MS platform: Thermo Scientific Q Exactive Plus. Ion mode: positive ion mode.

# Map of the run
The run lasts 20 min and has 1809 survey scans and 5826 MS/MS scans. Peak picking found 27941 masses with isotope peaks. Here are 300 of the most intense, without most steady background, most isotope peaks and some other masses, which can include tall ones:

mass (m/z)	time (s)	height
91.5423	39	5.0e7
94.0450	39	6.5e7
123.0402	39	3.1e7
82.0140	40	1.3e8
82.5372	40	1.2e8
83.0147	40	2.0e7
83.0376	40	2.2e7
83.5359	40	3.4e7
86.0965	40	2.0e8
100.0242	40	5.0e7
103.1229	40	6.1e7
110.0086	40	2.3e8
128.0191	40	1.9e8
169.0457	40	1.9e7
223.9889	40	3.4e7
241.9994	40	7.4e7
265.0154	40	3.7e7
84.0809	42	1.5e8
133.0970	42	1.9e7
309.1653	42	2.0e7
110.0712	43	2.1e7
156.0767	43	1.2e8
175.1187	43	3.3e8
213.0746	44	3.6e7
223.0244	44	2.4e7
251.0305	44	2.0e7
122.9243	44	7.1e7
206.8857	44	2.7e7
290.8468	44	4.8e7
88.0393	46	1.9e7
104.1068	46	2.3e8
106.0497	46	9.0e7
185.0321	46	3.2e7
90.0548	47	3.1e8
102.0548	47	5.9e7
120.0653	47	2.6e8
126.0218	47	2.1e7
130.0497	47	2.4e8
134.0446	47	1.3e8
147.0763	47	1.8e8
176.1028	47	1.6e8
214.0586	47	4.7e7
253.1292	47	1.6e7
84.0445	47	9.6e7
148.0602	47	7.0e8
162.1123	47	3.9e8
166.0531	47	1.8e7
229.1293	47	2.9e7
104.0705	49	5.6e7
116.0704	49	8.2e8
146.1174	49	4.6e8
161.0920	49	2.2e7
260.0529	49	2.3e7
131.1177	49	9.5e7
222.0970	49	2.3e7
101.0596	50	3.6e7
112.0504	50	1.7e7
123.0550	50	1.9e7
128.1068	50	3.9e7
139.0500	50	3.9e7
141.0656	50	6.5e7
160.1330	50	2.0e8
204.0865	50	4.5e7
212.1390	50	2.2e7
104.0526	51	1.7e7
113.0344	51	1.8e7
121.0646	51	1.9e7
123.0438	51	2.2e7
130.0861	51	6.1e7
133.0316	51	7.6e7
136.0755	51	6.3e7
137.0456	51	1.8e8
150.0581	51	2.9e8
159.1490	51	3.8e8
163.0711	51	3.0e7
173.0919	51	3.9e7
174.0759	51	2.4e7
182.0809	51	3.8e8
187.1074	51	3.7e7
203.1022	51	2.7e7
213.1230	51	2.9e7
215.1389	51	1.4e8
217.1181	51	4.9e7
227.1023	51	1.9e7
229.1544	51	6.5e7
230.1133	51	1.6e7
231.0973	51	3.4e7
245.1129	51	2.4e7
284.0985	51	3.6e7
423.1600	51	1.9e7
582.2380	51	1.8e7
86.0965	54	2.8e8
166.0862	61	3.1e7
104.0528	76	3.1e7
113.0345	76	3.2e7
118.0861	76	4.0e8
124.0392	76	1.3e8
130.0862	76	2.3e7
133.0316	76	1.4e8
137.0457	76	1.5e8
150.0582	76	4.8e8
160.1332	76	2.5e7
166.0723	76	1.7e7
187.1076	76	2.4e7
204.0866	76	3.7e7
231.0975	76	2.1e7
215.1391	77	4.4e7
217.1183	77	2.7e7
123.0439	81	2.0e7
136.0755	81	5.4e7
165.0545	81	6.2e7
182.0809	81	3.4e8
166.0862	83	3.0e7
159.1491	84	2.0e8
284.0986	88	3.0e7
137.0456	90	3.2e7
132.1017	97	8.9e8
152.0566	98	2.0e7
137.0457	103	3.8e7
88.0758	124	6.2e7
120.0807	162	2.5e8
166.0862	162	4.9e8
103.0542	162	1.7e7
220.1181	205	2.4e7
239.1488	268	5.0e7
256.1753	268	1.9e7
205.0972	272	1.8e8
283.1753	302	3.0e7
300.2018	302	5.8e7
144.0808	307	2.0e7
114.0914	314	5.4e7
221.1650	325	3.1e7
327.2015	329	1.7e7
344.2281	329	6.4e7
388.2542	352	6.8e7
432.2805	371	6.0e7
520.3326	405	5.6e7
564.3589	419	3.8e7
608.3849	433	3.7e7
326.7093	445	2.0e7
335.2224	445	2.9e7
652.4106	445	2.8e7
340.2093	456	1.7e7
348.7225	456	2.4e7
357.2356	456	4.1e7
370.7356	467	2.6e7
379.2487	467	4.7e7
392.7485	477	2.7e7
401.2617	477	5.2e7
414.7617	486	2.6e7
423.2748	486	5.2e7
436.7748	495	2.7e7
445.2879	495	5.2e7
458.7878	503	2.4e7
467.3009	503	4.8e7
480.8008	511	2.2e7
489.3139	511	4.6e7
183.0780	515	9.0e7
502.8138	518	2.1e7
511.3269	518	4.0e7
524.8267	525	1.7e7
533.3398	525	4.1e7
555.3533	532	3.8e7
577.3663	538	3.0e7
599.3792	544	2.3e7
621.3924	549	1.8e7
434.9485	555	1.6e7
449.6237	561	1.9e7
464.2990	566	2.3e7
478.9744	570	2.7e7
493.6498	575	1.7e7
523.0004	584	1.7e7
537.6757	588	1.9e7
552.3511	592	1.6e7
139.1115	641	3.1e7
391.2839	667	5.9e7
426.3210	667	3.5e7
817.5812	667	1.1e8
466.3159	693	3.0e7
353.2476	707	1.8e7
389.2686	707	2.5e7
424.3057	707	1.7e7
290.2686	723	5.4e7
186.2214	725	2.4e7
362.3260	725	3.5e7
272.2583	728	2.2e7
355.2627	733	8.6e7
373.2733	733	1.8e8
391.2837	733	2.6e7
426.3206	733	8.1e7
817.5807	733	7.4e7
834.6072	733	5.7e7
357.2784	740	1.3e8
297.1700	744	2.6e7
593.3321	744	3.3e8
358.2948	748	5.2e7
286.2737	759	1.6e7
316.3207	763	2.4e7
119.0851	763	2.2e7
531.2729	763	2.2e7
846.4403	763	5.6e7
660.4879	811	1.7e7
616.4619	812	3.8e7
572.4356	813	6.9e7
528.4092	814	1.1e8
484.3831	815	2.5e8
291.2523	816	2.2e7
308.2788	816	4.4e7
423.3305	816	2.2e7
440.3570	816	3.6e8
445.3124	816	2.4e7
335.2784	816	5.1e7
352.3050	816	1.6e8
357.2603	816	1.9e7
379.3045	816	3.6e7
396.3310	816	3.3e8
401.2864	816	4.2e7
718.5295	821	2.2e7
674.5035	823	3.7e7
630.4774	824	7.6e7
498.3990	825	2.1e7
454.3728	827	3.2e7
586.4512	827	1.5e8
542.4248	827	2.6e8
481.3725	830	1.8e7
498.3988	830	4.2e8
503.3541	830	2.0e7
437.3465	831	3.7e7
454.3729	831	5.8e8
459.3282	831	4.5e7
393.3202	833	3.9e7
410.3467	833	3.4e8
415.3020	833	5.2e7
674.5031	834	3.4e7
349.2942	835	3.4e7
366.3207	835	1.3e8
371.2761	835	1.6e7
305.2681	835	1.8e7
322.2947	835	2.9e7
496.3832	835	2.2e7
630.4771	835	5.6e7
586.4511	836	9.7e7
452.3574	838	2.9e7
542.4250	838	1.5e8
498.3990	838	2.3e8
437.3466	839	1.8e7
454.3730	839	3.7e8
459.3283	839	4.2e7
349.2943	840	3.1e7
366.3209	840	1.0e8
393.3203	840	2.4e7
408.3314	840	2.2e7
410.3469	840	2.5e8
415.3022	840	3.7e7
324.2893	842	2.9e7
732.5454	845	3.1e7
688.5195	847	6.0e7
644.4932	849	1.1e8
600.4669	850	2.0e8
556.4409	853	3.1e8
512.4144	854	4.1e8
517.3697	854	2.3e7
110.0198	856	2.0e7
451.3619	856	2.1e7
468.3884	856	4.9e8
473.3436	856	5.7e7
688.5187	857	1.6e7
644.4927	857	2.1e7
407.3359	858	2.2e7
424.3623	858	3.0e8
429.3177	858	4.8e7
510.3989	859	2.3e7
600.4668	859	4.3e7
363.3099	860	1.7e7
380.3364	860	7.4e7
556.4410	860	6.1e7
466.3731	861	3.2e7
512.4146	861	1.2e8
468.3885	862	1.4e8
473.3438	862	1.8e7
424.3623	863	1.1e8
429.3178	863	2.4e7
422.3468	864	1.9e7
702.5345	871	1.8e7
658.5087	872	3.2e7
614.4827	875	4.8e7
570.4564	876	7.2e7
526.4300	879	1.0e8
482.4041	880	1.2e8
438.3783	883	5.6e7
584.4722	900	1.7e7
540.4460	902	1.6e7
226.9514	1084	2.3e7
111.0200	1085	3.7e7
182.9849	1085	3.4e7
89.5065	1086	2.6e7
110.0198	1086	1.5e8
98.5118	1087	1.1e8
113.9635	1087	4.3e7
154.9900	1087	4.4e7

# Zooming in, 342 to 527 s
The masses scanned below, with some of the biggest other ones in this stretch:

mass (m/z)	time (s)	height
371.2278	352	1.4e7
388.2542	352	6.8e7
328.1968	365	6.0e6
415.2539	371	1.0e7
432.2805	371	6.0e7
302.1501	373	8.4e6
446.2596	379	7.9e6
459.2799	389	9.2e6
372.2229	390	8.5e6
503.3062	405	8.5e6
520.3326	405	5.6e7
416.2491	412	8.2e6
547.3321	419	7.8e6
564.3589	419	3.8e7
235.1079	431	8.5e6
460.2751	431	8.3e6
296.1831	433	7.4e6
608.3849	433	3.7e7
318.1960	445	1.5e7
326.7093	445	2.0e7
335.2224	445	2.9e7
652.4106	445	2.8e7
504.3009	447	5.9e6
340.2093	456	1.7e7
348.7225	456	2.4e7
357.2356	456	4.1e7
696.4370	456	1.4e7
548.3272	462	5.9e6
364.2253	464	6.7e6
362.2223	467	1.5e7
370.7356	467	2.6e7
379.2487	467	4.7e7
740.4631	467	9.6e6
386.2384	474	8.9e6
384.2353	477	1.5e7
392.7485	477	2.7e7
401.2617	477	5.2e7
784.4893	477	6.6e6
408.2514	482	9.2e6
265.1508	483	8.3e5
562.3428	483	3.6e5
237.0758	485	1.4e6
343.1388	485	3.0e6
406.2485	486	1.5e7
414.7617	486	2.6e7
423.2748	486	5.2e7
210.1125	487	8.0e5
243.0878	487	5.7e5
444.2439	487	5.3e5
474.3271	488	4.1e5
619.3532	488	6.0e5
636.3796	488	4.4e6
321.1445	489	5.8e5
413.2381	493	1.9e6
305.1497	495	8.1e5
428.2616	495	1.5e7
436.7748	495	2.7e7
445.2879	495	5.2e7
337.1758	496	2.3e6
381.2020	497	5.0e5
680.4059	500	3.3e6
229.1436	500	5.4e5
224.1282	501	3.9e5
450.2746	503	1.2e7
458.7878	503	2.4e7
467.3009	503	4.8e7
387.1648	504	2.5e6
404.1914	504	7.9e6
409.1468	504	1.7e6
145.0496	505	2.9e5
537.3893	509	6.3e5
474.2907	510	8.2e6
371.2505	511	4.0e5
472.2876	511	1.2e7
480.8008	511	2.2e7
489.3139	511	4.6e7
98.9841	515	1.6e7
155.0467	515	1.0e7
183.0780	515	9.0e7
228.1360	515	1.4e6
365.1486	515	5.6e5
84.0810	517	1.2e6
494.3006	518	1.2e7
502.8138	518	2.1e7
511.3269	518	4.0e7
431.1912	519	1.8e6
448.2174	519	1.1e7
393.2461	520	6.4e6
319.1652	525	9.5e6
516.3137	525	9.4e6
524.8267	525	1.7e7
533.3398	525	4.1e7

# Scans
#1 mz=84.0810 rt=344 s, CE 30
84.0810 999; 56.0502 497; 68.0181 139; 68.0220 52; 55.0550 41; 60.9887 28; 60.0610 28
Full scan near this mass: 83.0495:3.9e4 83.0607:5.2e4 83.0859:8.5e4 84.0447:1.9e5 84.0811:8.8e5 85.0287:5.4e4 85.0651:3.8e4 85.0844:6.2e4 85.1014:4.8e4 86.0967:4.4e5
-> Composition C5H10N+; not identified further. This scan alone may not settle the call.
Peak formulas, by exact mass:
84.0810 C5H10N+ (precursor)
56.0502 C3H6N+ loss of C2H4
55.0550 C4H7+ loss of CH3N
Chance of each structure for C5H9N [M+H]+:
Pentanenitrile, CCCCC#N: 29%
2-Methylbutyronitrile, CCC(C)C#N: 3%
none of these: 68%

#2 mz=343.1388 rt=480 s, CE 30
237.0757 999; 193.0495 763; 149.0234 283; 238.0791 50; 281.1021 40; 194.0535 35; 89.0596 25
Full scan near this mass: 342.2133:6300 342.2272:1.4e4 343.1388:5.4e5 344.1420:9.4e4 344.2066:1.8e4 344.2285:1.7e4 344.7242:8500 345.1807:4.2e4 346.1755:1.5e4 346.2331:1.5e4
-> Ion C16H23O8+, likely [M+H]+ of C16H22O8; structure open. Likely class: Benzene and substituted derivatives.
Peak formulas, by exact mass:
281.1021 C14H17O6+ loss of C2H6O2
237.0757 C12H13O5+ loss of C4H10O3
193.0495 C10H9O4+ loss of C6H14O4
149.0234 C8H5O3+ loss of C8H18O5
Chance of each structure for C16H22O8 [M+H]+:
bis[2-(2-hydroxyethoxy)ethyl] benzene-1,4-dicarboxylate, O=C(OCCOCCO)c1ccc(C(=O)OCCOCCO)cc1: 43%
O=C(OCCO)c1ccc(C(=O)OCCOCCOCCO)cc1: 5%
bis[2-(2-hydroxyethoxy)ethyl] benzene-1,3-dicarboxylate, O=C(OCCOCCO)c1cccc(C(=O)OCCOCCO)c1: 4%
bis[1-(1-hydroxyethoxy)ethyl] benzene-1,4-dicarboxylate, CC(O)OC(C)OC(=O)c1ccc(C(=O)OC(C)OC(C)O)cc1: 4%
none of these: 44%

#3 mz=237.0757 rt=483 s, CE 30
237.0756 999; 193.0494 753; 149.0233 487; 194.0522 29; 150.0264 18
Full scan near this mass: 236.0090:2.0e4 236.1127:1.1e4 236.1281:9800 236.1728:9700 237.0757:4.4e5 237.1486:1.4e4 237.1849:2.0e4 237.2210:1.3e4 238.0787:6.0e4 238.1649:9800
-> Comes out with scan 2, whose fragments include this mass, so it may be a piece broken off in the ion source. Going by this scan only: Composition C12H13O5+; not identified further.
Peak formulas, by exact mass:
237.0756 C12H13O5+ (precursor)
193.0494 C10H9O4+ loss of C2H4O
149.0233 C8H5O3+ loss of C4H8O2

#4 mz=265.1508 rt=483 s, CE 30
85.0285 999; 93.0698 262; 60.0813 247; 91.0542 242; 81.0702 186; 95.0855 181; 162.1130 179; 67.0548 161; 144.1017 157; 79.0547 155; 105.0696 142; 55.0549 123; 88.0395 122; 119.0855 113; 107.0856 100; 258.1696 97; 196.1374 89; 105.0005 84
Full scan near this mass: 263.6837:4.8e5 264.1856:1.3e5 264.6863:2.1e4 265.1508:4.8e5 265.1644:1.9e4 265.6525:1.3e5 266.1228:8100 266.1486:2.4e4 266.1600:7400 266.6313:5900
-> Low-mass fragments fit 162.1130 C7H16NO3+, 144.1017 C7H14NO2+, 107.0856 C8H11+, 95.0855 C7H11+, 93.0698 C7H9+, 88.0395 C3H6NO2+, 85.0285 C4H5O2+, 81.0702 C6H9+, 79.0547 C6H7+, 60.0813 C3H10N+, 55.0549 C4H7+. Commonly read as 85.0285 (the acylcarnitine marker), though other structures fit. Formula candidates: C9H21N4O5+, score 0.36.

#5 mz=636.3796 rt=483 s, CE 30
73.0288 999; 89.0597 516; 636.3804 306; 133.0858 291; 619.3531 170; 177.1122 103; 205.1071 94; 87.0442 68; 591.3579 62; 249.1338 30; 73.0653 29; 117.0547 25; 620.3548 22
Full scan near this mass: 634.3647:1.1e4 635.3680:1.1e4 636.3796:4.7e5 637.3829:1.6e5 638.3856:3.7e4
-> Ion C27H58NO15+, likely [M+NH4]+ of C27H54O15; structure open. Likely class: Carboxylic acids and derivatives.
Peak formulas, by exact mass:
636.3804 C27H58NO15+ (precursor)
619.3531 C27H55O15+ loss of NH3
591.3579 C26H55O14+ loss of CH3NO
205.1071 C9H17O5+
177.1122 C8H17O4+
89.0597 C4H9O2+
87.0442 C4H7O2+
73.0288 C3H5O2+
Chance of each structure for C27H54O15 [M+NH4]+:
O=C(O)CCOCCOCCOCCOCCOCCOCCOCCOCCOCCOCCOCCOCCO: 16%
O=COCCOCCOCCOCCOCCOCCOCCOCCOCCOCCOCCOCCOCCO (in silico): 11%
COC(=O)COCCOCCOCCOCCOCCOCCOCCOCCOCCOCCOCCOCCO: 7%
none of these: 66%

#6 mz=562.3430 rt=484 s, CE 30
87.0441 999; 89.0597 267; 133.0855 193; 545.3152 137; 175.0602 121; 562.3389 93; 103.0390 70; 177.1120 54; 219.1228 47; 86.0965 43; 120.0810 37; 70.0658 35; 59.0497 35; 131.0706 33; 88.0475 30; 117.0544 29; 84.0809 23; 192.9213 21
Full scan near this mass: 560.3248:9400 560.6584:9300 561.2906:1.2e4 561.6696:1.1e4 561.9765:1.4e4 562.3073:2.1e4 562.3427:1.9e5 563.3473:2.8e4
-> Ion C24H52NO13+, likely [M+NH4]+ of C24H48O13; structure open.
Peak formulas, by exact mass:
562.3389 C24H52NO13+ (precursor)
545.3152 C24H49O13+ loss of NH3
219.1228 C10H19O5+
177.1120 C8H17O4+
175.0602 C7H11O5+
103.0390 C4H7O3+
89.0597 C4H9O2+
87.0441 C4H7O2+
Chance of each structure for C24H48O13 [M+NH4]+:
CC(=O)OCCOCCOCCOCCOCCOCCOCCOCCOCCOCCOCCO (in silico): 22%
none of these: 78%

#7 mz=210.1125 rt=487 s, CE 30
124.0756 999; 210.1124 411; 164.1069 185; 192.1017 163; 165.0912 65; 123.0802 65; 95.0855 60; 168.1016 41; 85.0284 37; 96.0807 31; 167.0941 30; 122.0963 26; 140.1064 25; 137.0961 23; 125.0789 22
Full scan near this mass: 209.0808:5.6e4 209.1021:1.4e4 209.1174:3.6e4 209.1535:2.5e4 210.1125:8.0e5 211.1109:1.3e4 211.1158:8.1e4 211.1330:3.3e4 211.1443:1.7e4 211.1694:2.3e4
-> Composition C11H16NO3+; not identified further. May be an in-source fragment.
Peak formulas, by exact mass:
210.1124 C11H16NO3+ (precursor)
192.1017 C11H14NO2+ loss of H2O
168.1016 C9H14NO2+ loss of C2H2O
165.0912 C10H13O2+ loss of CH3NO
164.1069 C10H14NO+ loss of CH2O2
124.0756 C7H10NO+ loss of C4H6O2
123.0802 C8H11O+ loss of C3H5NO2
95.0855 C7H11+ loss of C4H5NO3

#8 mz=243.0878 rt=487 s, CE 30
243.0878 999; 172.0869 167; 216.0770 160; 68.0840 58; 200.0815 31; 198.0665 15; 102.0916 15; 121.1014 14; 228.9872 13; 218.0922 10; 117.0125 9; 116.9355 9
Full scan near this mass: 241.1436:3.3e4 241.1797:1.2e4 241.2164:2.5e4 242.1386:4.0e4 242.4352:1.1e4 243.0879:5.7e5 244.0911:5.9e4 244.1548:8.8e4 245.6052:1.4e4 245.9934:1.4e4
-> Best structure, with high confidence: lumichrome, Cc1cc2nc3[nH]c(=O)[nH]c(=O)c3nc2cc1C (C12H10N4O2, [M+H]+). Likely class: Pteridines and derivatives.
Peak formulas, by exact mass:
243.0878 C12H11N4O2+ (precursor)
216.0770 C11H10N3O2+ loss of HCN
200.0815 C11H10N3O+ loss of HNCO
198.0665 C11H8N3O+ loss of CH3NO
172.0869 C10H10N3+ loss of C2HNO2
Chance of each structure for C12H10N4O2 [M+H]+:
lumichrome, Cc1cc2nc3[nH]c(=O)[nH]c(=O)c3nc2cc1C: 92%
none of these: 8%

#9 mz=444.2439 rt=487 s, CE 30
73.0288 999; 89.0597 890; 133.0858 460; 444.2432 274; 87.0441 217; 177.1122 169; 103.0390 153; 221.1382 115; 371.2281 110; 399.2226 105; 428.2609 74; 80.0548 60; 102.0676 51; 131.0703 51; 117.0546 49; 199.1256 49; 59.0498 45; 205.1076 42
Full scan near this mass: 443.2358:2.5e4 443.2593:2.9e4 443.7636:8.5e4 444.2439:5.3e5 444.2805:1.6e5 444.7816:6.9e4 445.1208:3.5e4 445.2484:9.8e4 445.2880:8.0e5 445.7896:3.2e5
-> Best ion formula, uncertain: C18H38NO11+.
Peak formulas, by exact mass:
444.2432 C18H38NO11+ (precursor)
399.2226 C17H35O10+ loss of CH3NO
371.2281 C16H35O9+ loss of C2H3NO2
221.1382 C10H21O5+
205.1076 C9H17O5+
177.1122 C8H17O4+
131.0703 C6H11O3+
117.0546 C5H9O3+
103.0390 C4H7O3+
89.0597 C4H9O2+
87.0441 C4H7O2+
73.0288 C3H5O2+
59.0498 C3H7O+

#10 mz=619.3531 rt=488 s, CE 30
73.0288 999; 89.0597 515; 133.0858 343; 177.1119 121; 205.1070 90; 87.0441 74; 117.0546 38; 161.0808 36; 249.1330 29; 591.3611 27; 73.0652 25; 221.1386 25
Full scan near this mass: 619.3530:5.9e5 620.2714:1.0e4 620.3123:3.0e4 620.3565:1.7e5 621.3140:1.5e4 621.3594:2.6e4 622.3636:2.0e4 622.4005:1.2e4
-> Appears at about the same time as scan 5, and the two masses fit one molecule, C27H54O15, as [M+NH4]+ there and [M+H]+ here. That would make the ion C27H55O15+.
Peak formulas, by exact mass:
205.1070 C9H17O5+
177.1119 C8H17O4+
89.0597 C4H9O2+
87.0441 C4H7O2+
73.0288 C3H5O2+
Chance of each structure for C27H54O15 [M+H]+:
O=COCCOCCOCCOCCOCCOCCOCCOCCOCCOCCOCCOCCOCCO (in silico): 15%
O=C(O)CCOCCOCCOCCOCCOCCOCCOCCOCCOCCOCCOCCOCCO: 9%
none of these: 76%

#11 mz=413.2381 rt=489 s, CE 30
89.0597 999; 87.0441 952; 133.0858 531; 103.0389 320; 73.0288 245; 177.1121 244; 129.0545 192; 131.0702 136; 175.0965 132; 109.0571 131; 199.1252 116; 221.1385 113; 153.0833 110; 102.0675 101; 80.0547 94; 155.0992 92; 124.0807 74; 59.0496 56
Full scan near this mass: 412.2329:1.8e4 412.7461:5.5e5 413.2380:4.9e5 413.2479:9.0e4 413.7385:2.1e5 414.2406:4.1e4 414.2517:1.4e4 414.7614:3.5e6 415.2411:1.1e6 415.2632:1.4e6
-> Ion C18H37O10+, likely [M+H]+ of C18H36O10; structure open.
Peak formulas, by exact mass:
221.1385 C10H21O5+ loss of C8H16O5
177.1121 C8H17O4+
175.0965 C8H15O4+
131.0702 C6H11O3+
129.0545 C6H9O3+
103.0389 C4H7O3+
89.0597 C4H9O2+
87.0441 C4H7O2+
73.0288 C3H5O2+
59.0496 C3H7O+
Chance of each structure for C18H36O10 [M+H]+:
CCOC(=O)COCCOCCOCCOCCOCCOCCOCCO: 6%
COC(=O)CCOCCOCCOCCOCCOCCOCCOCCO: 4%
OCCOCCOC=COCCOCCOCCOCCOCCOCCO (in silico): 3%
none of these: 87%

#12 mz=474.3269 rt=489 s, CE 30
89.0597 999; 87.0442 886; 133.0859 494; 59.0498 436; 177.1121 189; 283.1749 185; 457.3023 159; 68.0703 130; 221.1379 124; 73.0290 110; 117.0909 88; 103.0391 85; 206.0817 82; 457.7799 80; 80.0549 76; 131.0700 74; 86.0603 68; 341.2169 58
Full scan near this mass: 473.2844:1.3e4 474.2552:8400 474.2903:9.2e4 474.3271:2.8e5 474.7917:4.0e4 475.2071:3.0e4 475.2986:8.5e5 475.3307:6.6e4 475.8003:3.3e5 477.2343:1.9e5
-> Ion C21H48NO10+, likely [M+NH4]+ of C21H44O10; structure open. Likely class: Organooxygen compounds.
Peak formulas, by exact mass:
457.3023 C21H45O10+ loss of NH3
341.2169 C15H33O8+ loss of C6H15NO2
283.1749 C12H27O7+ loss of C9H21NO3
221.1379 C10H21O5+
206.0817 C11H12NO3+
177.1121 C8H17O4+
131.0700 C6H11O3+
117.0909 C6H13O2+
103.0391 C4H7O3+
89.0597 C4H9O2+
87.0442 C4H7O2+
73.0290 C3H5O2+
59.0498 C3H7O+
Chance of each structure for C21H44O10 [M+NH4]+:
CC(CO)OCC(C)OCC(C)OCCOCCOCCOCCOCCOCCO (in silico): 12%
CC(O)COC(C)COC(C)COCCOCCOCCOCCOCCOCCO (in silico): 4%
none of these: 84%

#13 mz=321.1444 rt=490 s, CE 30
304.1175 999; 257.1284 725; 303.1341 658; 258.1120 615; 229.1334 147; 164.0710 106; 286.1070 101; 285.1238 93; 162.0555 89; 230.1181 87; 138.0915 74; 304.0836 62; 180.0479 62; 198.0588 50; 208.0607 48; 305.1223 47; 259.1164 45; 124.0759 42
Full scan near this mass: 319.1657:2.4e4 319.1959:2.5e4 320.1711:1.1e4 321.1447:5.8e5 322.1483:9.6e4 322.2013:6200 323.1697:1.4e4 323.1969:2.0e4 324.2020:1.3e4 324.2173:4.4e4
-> Composition C16H21N2O5+; not identified further.
Peak formulas, by exact mass:
304.1175 C16H18NO5+ loss of NH3
303.1341 C16H19N2O4+ loss of H2O
286.1070 C16H16NO4+ loss of H2O + NH3
285.1238 C16H17N2O3+ loss of 2 H2O
258.1120 C15H16NO3+ loss of CH5NO2
257.1284 C15H17N2O2+ loss of CH2O2 + H2O
230.1181 C14H16NO2+ loss of C2H5NO3
229.1334 C14H17N2O+ loss of C2H4O4
208.0607 C10H10NO4+ loss of C6H11NO
164.0710 C9H10NO2+ loss of C7H11NO3
162.0555 C9H8NO2+ loss of C7H13NO3
138.0915 C8H12NO+ loss of C8H9NO4
124.0759 C7H10NO+ loss of C9H11NO4

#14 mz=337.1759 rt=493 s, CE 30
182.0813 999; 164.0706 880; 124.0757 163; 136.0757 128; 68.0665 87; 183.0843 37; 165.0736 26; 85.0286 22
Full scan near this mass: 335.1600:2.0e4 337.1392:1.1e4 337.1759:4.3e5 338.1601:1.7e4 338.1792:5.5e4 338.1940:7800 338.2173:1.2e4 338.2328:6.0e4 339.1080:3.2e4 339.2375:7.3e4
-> Best formula C17H24N2O5 as [M+H]+; not identified further.
Peak formulas, by exact mass:
182.0813 C9H12NO3+ loss of C8H13NO2
164.0706 C9H10NO2+ loss of C8H15NO3
136.0757 C8H10NO+
124.0757 C7H10NO+

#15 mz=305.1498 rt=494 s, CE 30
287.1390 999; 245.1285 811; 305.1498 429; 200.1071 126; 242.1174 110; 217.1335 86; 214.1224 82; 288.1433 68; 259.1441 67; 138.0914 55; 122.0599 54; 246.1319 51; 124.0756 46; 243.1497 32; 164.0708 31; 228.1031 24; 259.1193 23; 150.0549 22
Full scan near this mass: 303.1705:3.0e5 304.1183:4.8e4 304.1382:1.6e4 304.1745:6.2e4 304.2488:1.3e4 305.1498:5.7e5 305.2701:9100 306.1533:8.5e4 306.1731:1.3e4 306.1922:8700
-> Ion C16H21N2O4+, likely [M+H]+ of C16H20N2O4; structure open. Likely class: Pyrrolines.
Peak formulas, by exact mass:
305.1498 C16H21N2O4+ (precursor)
287.1390 C16H19N2O3+ loss of H2O
259.1441 C15H19N2O2+ loss of CH2O2
245.1285 C14H17N2O2+ loss of C2H4O2
242.1174 C15H16NO2+ loss of CH5NO2
217.1335 C13H17N2O+ loss of C3H4O3
214.1224 C14H16NO+ loss of C2H5NO3
200.1071 C13H14NO+ loss of C3H7NO3
138.0914 C8H12NO+ loss of C8H9NO3
124.0756 C7H10NO+ loss of C9H11NO3
122.0599 C7H8NO+ loss of C9H13NO3
Chance of each structure for C16H20N2O4 [M+H]+:
CCC1=C(C=C2NC(=O)C(CCC(=O)O)=C2C)NC(=O)C1C: 15%
CCC1C(=O)NC(C=C2NC(=O)C(CCC(=O)O)=C2C)=C1C: 14%
none of these: 71%

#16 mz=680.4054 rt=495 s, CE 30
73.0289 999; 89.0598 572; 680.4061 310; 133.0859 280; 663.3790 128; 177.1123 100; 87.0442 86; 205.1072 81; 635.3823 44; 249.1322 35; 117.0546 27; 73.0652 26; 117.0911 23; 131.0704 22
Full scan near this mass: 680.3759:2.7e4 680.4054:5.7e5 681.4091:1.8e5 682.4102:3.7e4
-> Ion C29H62NO16+, likely [M+NH4]+ of C29H58O16; structure open. Likely class: Carboxylic acids and derivatives.
Peak formulas, by exact mass:
680.4061 C29H62NO16+ (precursor)
663.3790 C29H59O16+ loss of NH3
635.3823 C28H59O15+ loss of CH3NO
205.1072 C9H17O5+
177.1123 C8H17O4+
89.0598 C4H9O2+
87.0442 C4H7O2+
73.0289 C3H5O2+
Chance of each structure for C29H58O16 [M+NH4]+:
O=COCCOCCOCCOCCOCCOCCOCCOCCOCCOCCOCCOCCOCCOCCO (in silico): 18%
O=C(O)CCOCCOCCOCCOCCOCCOCCOCCOCCOCCOCCOCCOCCOCCO: 7%
COC(=O)COCCOCCOCCOCCOCCOCCOCCOCCOCCOCCOCCOCCOCCO: 4%
none of these: 71%

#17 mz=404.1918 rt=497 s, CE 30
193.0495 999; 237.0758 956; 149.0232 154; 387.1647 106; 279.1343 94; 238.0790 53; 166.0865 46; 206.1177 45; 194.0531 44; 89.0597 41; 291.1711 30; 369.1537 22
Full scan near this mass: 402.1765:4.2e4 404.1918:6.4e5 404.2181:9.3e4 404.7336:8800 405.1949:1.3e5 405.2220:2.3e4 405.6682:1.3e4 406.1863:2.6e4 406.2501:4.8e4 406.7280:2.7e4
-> Tentatively O=C(OCCOCCO)c1ccccc1C(=O)OCCOCCOCCO or a related isomer (C18H26O9, [M+NH4]+). Likely class: Benzene and substituted derivatives.
Peak formulas, by exact mass:
387.1647 C18H27O9+ loss of NH3
206.1177 C12H16NO2+ loss of C6H14O7
193.0495 C10H9O4+
166.0865 C9H12NO2+
149.0232 C8H5O3+
89.0597 C4H9O2+
Chance of each structure for C18H26O9 [M+NH4]+:
O=C(OCCOCCO)c1ccccc1C(=O)OCCOCCOCCO: 24%
O=C(OCCOCCO)c1ccc(C(=O)OCCOCCOCCO)cc1 (in silico): 3%
none of these: 73%

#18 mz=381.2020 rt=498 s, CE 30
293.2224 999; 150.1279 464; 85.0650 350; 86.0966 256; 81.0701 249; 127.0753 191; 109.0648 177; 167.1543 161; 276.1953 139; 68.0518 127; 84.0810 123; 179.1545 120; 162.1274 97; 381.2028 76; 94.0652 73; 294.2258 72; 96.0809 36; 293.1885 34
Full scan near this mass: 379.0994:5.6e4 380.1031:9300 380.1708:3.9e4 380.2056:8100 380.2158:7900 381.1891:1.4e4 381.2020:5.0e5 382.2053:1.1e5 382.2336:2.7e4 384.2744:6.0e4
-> Formula candidates: C19H29N2O6+, score 0.75. The first would be C19H28N2O6 as [M+H]+. If C19H29N2O6+: fragment formulas: 293.2224 C17H29N2O2+, 276.1953 C17H26NO2+, 179.1545 C11H19N2+, 167.1543 C10H19N2+, 162.1274 C11H16N+, 150.1279 C10H16N+, 127.0753 C7H11O2+, 109.0648 C7H9O+, 94.0652 C6H8N+, 86.0966 C5H12N+, 85.0650 C5H9O+, 84.0810 C5H10N+, 81.0701 C6H9+.

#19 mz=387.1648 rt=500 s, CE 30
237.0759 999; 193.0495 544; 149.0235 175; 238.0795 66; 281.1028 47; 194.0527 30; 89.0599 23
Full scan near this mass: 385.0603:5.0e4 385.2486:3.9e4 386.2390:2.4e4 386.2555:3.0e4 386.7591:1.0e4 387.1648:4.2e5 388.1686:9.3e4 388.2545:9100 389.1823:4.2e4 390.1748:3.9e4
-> Comes out with scan 17, and together they fit one molecule, C18H26O9, as [M+NH4]+ there and [M+H]+ here. The ion is then C18H27O9+.
Peak formulas, by exact mass:
281.1028 C14H17O6+ loss of C4H10O3
237.0759 C12H13O5+ loss of C6H14O4
193.0495 C10H9O4+ loss of C8H18O5
149.0235 C8H5O3+
Chance of each structure for C18H26O9 [M+H]+:
O=C(OCCOCCO)c1ccccc1C(=O)OCCOCCOCCO: 33%
O=C(OCCOCCO)c1ccc(C(=O)OCCOCCOCCO)cc1 (in silico): 9%
none of these: 58%

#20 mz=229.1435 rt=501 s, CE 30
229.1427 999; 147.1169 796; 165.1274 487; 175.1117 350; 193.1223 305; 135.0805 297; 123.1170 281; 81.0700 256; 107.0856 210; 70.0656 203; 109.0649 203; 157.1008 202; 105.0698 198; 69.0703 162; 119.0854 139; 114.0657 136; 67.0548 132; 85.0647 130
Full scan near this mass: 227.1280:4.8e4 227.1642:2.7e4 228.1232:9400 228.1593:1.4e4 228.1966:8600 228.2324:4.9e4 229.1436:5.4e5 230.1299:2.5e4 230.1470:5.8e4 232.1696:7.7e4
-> Best formula C12H20O4 as [M+H]+; not identified further.
Peak formulas, by exact mass:
229.1427 C12H21O4+ (precursor)
193.1223 C12H17O2+ loss of 2 H2O
175.1117 C12H15O+ loss of 3 H2O
165.1274 C11H17O+ loss of CH2O2 + H2O
157.1008 C12H13+
147.1169 C11H15+
135.0805 C9H11O+
123.1170 C9H15+ loss of C3H6O4
119.0854 C9H11+
109.0649 C7H9O+ loss of C5H12O3
107.0856 C8H11+ loss of C4H10O4
105.0698 C8H9+
85.0647 C5H9O+ loss of C7H12O3
81.0700 C6H9+ loss of C6H12O4
69.0703 C5H9+ loss of C7H12O4
67.0548 C5H7+ loss of C7H14O4

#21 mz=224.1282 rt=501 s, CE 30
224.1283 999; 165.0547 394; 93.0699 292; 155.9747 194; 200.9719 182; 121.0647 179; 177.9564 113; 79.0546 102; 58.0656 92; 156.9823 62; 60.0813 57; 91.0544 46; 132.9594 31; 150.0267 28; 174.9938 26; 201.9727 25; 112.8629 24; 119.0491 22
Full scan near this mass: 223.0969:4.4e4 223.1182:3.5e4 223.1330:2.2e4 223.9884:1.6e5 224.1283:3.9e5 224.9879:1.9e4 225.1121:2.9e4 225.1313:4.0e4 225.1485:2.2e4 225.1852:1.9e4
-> Best ion formula, uncertain: C12H18NO3+.
Peak formulas, by exact mass:
224.1283 C12H18NO3+ (precursor)
165.0547 C9H9O3+ loss of C3H9N
121.0647 C8H9O+ loss of C4H9NO2
119.0491 C8H7O+ loss of C4H11NO2
93.0699 C7H9+ loss of C5H9NO3
91.0544 C7H7+ loss of C5H11NO3
79.0546 C6H7+ loss of C6H11NO3
60.0813 C3H10N+ loss of C9H8O3
58.0656 C3H8N+ loss of C9H10O3

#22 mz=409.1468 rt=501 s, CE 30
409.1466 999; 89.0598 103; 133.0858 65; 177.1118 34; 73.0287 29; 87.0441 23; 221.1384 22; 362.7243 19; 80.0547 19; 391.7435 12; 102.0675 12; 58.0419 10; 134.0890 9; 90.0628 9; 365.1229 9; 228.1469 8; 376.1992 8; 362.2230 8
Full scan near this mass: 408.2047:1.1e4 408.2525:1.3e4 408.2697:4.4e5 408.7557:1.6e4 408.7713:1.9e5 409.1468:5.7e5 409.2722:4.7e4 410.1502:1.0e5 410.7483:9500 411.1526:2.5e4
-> Elutes with scan 17, and the two masses fit one molecule, C18H26O9, as [M+NH4]+ there and [M+Na]+ here. So this ion is probably C18H26NaO9+.
Peak formulas, by exact mass:
409.1466 C18H26NaO9+ (precursor)
221.1384 C10H21O5+ loss of C8H5NaO4
177.1118 C8H17O4+
89.0598 C4H9O2+
87.0441 C4H7O2+
73.0287 C3H5O2+

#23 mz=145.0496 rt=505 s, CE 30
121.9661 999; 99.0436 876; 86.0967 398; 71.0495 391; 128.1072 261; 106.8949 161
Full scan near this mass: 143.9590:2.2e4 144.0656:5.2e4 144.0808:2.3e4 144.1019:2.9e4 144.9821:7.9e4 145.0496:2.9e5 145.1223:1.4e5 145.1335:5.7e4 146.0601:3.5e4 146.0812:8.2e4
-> Precursor loses CH2O2 to 99.0436, C2H2O3 to 71.0495. Low-mass fragments fit 71.0495 C4H7O+.

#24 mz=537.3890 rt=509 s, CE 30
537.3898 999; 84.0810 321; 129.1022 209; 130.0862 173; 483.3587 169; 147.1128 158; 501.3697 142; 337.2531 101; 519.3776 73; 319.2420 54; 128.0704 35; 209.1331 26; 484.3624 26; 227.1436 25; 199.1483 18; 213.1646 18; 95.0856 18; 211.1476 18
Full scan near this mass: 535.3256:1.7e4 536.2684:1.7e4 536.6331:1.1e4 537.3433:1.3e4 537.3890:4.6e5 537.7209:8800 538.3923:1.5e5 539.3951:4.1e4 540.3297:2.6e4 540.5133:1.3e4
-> C30H52N2O6, seen as [M+H]+. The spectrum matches Lys-CA, CC(CCC(=O)NC(CCCCN)C(=O)O)C1CCC2C3C(O)CC4CC(O)CCC4(C)C3CC(O)C12C (MSI level 2). Alternative with the same formula: Lys-bMCA (CC(CCC(=O)NC(CCCCN)C(=O)O)C1CCC2C3C(O)C(O)C4CC(O)CCC4(C)C3CCC12C).
Peak formulas, by exact mass:
537.3898 C30H53N2O6+ (precursor)
519.3776 C30H51N2O5+ loss of H2O
501.3697 C30H49N2O4+ loss of 2 H2O
483.3587 C30H47N2O3+ loss of 3 H2O
227.1436 C16H19O+
213.1646 C16H21+
211.1476 C16H19+
209.1331 C16H17+
199.1483 C15H19+
147.1128 C6H15N2O2+
130.0862 C6H12NO2+
129.1022 C6H13N2O+
128.0704 C6H10NO2+
95.0856 C7H11+
84.0810 C5H10N+

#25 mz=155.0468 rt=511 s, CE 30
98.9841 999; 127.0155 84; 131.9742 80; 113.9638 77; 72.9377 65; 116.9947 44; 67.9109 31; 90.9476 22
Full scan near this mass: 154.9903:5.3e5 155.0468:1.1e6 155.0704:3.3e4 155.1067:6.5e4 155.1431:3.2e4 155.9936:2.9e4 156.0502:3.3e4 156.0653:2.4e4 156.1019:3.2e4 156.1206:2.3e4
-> Composition C4H12O4P+; not identified further. Likely class: Organic phosphoric acids and derivatives. May be an in-source fragment.
Peak formulas, by exact mass:
127.0155 C2H8O4P+ loss of C2H4
98.9841 H4O4P+ loss of C4H8

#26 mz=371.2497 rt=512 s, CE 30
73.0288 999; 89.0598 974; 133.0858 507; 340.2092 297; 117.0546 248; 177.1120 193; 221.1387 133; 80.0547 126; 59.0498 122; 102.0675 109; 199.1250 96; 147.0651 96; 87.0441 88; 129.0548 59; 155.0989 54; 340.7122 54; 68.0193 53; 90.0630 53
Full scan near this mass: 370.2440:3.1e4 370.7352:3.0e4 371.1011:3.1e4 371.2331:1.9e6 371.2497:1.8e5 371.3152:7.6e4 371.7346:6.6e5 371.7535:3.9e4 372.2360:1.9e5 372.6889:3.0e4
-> Low-mass fragments fit 129.0548 C6H9O3+, 117.0546 C5H9O3+, 89.0598 C4H9O2+, 87.0441 C4H7O2+, 73.0288 C3H5O2+, 59.0498 C3H7O+. Commonly read as 89.0598 (polyethylene glycol unit), though other structures fit. The spectrum may be mixed.

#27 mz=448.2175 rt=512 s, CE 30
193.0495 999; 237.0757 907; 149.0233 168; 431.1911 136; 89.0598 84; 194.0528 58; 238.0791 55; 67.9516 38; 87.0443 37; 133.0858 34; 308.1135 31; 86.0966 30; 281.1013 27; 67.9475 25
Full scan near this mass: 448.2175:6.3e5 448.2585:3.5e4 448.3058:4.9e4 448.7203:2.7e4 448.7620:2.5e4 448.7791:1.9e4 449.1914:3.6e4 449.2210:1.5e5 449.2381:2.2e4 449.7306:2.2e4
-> Tentatively O=C(OCCOCCOCCO)c1ccc(C(=O)OCCOCCOCCO)cc1 or a related isomer (C20H30O10, [M+NH4]+). Likely class: Benzene and substituted derivatives.
Peak formulas, by exact mass:
431.1911 C20H31O10+ loss of NH3
237.0757 C12H13O5+
193.0495 C10H9O4+
149.0233 C8H5O3+
89.0598 C4H9O2+
Chance of each structure for C20H30O10 [M+NH4]+:
O=C(OCCOCCOCCO)c1ccc(C(=O)OCCOCCOCCO)cc1: 18%
O=C(OCCOCCOCCO)c1ccccc1C(=O)OCCOCCOCCO: 15%
none of these: 67%

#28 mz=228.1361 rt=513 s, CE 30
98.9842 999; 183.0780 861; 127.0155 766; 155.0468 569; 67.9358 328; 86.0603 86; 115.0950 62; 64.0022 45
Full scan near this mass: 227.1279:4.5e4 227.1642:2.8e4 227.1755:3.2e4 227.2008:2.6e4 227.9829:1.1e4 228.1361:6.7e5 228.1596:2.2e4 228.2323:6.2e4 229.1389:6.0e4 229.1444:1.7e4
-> Ion C8H23NO4P+, likely [M+NH4]+ of C8H19O4P; structure open. Likely class: Organic phosphoric acids and derivatives.
Peak formulas, by exact mass:
183.0780 C6H16O4P+ loss of C2H7N
155.0468 C4H12O4P+ loss of C4H11N
127.0155 C2H8O4P+ loss of C6H15N
98.9842 H4O4P+ loss of C8H19N
Chance of each structure for C8H19O4P [M+NH4]+:
butyl diethyl phosphate, CCCCOP(=O)(OCC)OCC: 40%
diethyl 2-methylpropyl phosphate, CCOP(=O)(OCC)OCC(C)C: 3%
none of these: 57%

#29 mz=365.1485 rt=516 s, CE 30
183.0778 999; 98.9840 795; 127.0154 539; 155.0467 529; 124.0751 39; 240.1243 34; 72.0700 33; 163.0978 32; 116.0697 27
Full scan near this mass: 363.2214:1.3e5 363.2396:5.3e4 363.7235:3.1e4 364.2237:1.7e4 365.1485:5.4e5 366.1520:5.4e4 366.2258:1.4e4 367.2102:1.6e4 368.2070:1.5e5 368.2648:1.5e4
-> Composition C12H31O8P2+; not identified further.
Peak formulas, by exact mass:
183.0778 C6H16O4P+ loss of C6H15O4P
155.0467 C4H12O4P+
127.0154 C2H8O4P+
98.9840 H4O4P+

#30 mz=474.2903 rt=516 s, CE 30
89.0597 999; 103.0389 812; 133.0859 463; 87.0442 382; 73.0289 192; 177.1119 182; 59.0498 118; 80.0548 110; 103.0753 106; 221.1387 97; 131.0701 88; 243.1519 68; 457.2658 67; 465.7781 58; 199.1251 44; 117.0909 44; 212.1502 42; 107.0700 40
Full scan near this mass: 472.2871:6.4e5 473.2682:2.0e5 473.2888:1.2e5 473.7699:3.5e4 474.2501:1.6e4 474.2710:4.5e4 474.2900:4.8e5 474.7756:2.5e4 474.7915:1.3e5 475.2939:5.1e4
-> Likely multiply charged ion. This ion alone may not settle the call.

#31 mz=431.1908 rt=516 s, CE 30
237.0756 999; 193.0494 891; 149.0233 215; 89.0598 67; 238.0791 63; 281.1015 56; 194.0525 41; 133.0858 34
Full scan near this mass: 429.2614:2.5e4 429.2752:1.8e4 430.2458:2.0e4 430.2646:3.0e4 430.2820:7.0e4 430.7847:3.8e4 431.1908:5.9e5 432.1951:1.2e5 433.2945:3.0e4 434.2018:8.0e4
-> Comes out with scan 27, and the two masses fit one molecule, C20H30O10, as [M+NH4]+ there and [M+H]+ here. That would make the ion C20H31O10+.
Peak formulas, by exact mass:
281.1015 C14H17O6+ loss of C6H14O4
237.0756 C12H13O5+ loss of C8H18O5
193.0494 C10H9O4+
149.0233 C8H5O3+
89.0598 C4H9O2+
Chance of each structure for C20H30O10 [M+H]+:
O=C(OCCOCCOCCO)c1ccc(C(=O)OCCOCCOCCO)cc1: 22%
O=C(OCCOCCOCCO)c1ccccc1C(=O)OCCOCCOCCO: 3%
none of these: 75%

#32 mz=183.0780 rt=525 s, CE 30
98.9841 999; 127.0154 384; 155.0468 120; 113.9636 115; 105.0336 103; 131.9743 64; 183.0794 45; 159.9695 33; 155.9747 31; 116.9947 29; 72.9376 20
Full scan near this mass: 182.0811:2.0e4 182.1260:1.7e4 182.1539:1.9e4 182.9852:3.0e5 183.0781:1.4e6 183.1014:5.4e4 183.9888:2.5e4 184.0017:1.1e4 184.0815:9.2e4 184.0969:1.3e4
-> Best structure, with high confidence: Triethyl phosphate, CCOP(=O)(OCC)OCC (C6H15O4P, [M+H]+). Likely class: Organic phosphoric acids and derivatives.
Peak formulas, by exact mass:
183.0794 C6H16O4P+ (precursor)
155.0468 C4H12O4P+ loss of C2H4
127.0154 C2H8O4P+ loss of C4H8
98.9841 H4O4P+ loss of C6H12
Chance of each structure for C6H15O4P [M+H]+:
Triethyl phosphate, CCOP(=O)(OCC)OCC: 97%
none of these: 3%

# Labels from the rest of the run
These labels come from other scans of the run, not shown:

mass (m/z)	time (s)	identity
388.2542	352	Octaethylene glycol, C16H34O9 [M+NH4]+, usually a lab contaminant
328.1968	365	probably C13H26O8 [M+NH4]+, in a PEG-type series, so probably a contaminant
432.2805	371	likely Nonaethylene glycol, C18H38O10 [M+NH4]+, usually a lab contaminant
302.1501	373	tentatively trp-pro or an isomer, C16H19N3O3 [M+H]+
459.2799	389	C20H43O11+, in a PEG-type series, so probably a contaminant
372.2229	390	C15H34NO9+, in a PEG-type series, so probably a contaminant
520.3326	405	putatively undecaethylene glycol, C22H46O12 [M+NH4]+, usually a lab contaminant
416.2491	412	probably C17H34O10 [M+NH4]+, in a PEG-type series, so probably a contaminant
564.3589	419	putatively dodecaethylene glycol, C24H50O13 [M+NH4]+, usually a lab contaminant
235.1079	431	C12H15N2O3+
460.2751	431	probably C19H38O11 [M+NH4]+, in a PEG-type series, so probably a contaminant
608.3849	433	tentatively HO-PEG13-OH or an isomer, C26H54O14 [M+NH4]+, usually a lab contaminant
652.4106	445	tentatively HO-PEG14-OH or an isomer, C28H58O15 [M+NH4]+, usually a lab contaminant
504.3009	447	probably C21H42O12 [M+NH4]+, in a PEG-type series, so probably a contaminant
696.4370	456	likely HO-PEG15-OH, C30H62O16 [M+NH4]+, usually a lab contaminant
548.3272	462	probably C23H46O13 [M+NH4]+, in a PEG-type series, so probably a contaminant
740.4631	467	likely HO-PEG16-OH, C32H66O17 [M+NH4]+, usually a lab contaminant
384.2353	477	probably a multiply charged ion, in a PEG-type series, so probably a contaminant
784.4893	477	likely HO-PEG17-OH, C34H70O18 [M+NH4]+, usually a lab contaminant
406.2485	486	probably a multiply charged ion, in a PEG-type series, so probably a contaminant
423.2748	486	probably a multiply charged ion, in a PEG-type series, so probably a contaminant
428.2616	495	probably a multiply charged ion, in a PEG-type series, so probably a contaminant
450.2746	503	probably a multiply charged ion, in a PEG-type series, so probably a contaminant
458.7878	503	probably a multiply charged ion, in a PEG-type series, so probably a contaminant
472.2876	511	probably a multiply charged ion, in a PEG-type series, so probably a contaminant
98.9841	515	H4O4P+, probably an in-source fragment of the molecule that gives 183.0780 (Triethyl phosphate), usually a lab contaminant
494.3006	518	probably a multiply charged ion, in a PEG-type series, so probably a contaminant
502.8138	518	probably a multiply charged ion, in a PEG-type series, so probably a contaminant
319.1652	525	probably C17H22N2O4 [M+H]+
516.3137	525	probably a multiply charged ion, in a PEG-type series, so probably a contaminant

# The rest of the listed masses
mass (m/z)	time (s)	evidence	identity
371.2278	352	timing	probably [M+H]+ of the molecule that gives 388.2542 (Octaethylene glycol), usually a lab contaminant
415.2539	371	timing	probably [M+H]+ of the molecule that gives 432.2805 (likely Nonaethylene glycol), usually a lab contaminant
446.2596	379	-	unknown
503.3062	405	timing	probably [M+H]+ of the molecule that gives 520.3326 (putatively undecaethylene glycol), usually a lab contaminant
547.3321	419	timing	probably [M+H]+ of the molecule that gives 564.3589 (putatively dodecaethylene glycol), usually a lab contaminant
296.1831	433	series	probably a PEG-type polymer or detergent, one of a series 44.026 Da apart in neutral mass
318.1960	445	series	probably a PEG-type polymer or detergent, one of a series 44.026 Da apart in neutral mass
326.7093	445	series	probably a PEG-type polymer or detergent, one of a series 44.026 Da apart in neutral mass
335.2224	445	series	probably a PEG-type polymer or detergent, one of a series 44.026 Da apart in neutral mass
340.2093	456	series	probably a PEG-type polymer or detergent, one of a series 44.026 Da apart in neutral mass
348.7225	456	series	probably a PEG-type polymer or detergent, one of a series 44.026 Da apart in neutral mass
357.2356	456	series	probably a PEG-type polymer or detergent, one of a series 44.026 Da apart in neutral mass
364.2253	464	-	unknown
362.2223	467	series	probably a PEG-type polymer or detergent, one of a series 44.026 Da apart in neutral mass
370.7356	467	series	probably a PEG-type polymer or detergent, one of a series 44.026 Da apart in neutral mass
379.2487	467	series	probably a PEG-type polymer or detergent, one of a series 44.026 Da apart in neutral mass
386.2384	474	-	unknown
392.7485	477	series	probably a PEG-type polymer or detergent, one of a series 44.026 Da apart in neutral mass
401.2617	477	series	probably a PEG-type polymer or detergent, one of a series 44.026 Da apart in neutral mass
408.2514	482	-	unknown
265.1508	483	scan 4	unknown
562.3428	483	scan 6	probably C24H48O13 [M+NH4]+
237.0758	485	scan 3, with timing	C12H13O5+, probably an in-source fragment of the molecule that gives 343.1388 (C16H22O8)
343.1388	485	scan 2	probably C16H22O8 [M+H]+
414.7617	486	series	probably a PEG-type polymer or detergent, one of a series 44.026 Da apart in neutral mass
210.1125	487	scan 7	C11H16NO3+
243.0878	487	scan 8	lumichrome, C12H10N4O2 [M+H]+
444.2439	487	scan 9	tentatively C18H38NO11+
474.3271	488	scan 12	probably C21H44O10 [M+NH4]+
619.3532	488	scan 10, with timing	probably [M+H]+ of the molecule that gives 636.3796 (C27H54O15), in a PEG-type series, so probably a contaminant
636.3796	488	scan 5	probably C27H54O15 [M+NH4]+, in a PEG-type series, so probably a contaminant
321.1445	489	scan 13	C16H21N2O5+
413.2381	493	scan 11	probably C18H36O10 [M+H]+
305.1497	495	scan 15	probably C16H20N2O4 [M+H]+
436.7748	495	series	probably a PEG-type polymer or detergent, one of a series 44.026 Da apart in neutral mass
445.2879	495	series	probably a PEG-type polymer or detergent, one of a series 44.026 Da apart in neutral mass
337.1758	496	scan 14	probably C17H24N2O5 [M+H]+
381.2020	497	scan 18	unknown
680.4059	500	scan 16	probably C29H58O16 [M+NH4]+, in a PEG-type series, so probably a contaminant
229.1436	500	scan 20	probably C12H20O4 [M+H]+
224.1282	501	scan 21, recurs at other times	tentatively C12H18NO3+ (perhaps background, or a peak's tail)
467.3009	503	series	probably a PEG-type polymer or detergent, one of a series 44.026 Da apart in neutral mass
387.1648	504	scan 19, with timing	probably [M+H]+ of the molecule that gives 404.1914 (tentatively O=C(OCCOCCO)c1ccccc1C(=O)OCCOCCOCCO or an isomer), usually a lab contaminant
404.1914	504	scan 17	tentatively O=C(OCCOCCO)c1ccccc1C(=O)OCCOCCOCCO or an isomer, C18H26O9 [M+NH4]+, usually a lab contaminant
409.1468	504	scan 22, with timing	probably [M+Na]+ of the molecule that gives 404.1914 (tentatively O=C(OCCOCCO)c1ccccc1C(=O)OCCOCCOCCO or an isomer), usually a lab contaminant
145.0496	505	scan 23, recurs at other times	unknown (perhaps background, or a peak's tail)
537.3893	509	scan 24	putatively Lys-CA or an isomer, C30H52N2O6 [M+H]+
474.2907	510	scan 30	probably a multiply charged ion
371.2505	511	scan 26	unknown
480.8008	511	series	probably a PEG-type polymer or detergent, one of a series 44.026 Da apart in neutral mass
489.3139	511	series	probably a PEG-type polymer or detergent, one of a series 44.026 Da apart in neutral mass
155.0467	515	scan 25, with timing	C4H12O4P+, probably an in-source fragment of the molecule that gives 183.0780 (Triethyl phosphate), usually a lab contaminant
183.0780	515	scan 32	Triethyl phosphate, C6H15O4P [M+H]+, usually a lab contaminant
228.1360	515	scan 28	probably C8H19O4P [M+NH4]+
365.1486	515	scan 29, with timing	probably [2M+H]+ of the molecule that gives 183.0780 (Triethyl phosphate), usually a lab contaminant
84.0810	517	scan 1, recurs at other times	probably C5H10N+ (perhaps background, or a peak's tail)
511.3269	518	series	probably a PEG-type polymer or detergent, one of a series 44.026 Da apart in neutral mass
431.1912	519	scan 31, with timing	probably [M+H]+ of the molecule that gives 448.2174 (tentatively O=C(OCCOCCOCCO)c1ccc(C(=O)OCCOCCOCCO)cc1 or an isomer), usually a lab contaminant
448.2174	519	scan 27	tentatively O=C(OCCOCCOCCO)c1ccc(C(=O)OCCOCCOCCO)cc1 or an isomer, C20H30O10 [M+NH4]+, usually a lab contaminant
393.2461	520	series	probably a PEG-type polymer or detergent, one of a series 44.026 Da apart in neutral mass
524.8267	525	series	probably a PEG-type polymer or detergent, one of a series 44.026 Da apart in neutral mass
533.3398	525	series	probably a PEG-type polymer or detergent, one of a series 44.026 Da apart in neutral mass

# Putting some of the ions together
- At 352 s, 2 masses probably come from one molecule, Octaethylene glycol (C16H34O9), usually a lab contaminant: 388.2542 [M+NH4]+ and 371.2278 [M+H]+.
- At 371 s, 2 masses probably come from one molecule, likely Nonaethylene glycol (C18H38O10), usually a lab contaminant: 432.2805 [M+NH4]+ and 415.2539 [M+H]+.
- At 405 s, 2 masses probably come from one molecule, putatively undecaethylene glycol (C22H46O12), usually a lab contaminant: 520.3326 [M+NH4]+ and 503.3062 [M+H]+.
- At 419 s, 2 masses probably come from one molecule, putatively dodecaethylene glycol (C24H50O13), usually a lab contaminant: 564.3589 [M+NH4]+ and 547.3321 [M+H]+.
- At 485 s, 2 masses probably come from one molecule, C16H22O8: 343.1388 [M+H]+ and 237.0758 fragment.
- At 488 s, 2 masses probably come from one molecule, C27H54O15, in a PEG-type series, so probably a contaminant: 636.3796 [M+NH4]+ and 619.3532 [M+H]+.
- At 504 s, 3 masses probably come from one molecule, tentatively O=C(OCCOCCO)c1ccccc1C(=O)OCCOCCOCCO or an isomer (C18H26O9), usually a lab contaminant: 404.1914 [M+NH4]+, 387.1648 [M+H]+ and 409.1468 [M+Na]+.
- At 515 s, 4 masses probably come from one molecule, Triethyl phosphate (C6H15O4P), usually a lab contaminant: 183.0780 [M+H]+, 365.1486 [2M+H]+, 98.9841 fragment and 155.0467 fragment.
- At 519 s, 2 masses probably come from one molecule, tentatively O=C(OCCOCCOCCO)c1ccc(C(=O)OCCOCCOCCO)cc1 or an isomer (C20H30O10), usually a lab contaminant: 448.2174 [M+NH4]+ and 431.1912 [M+H]+.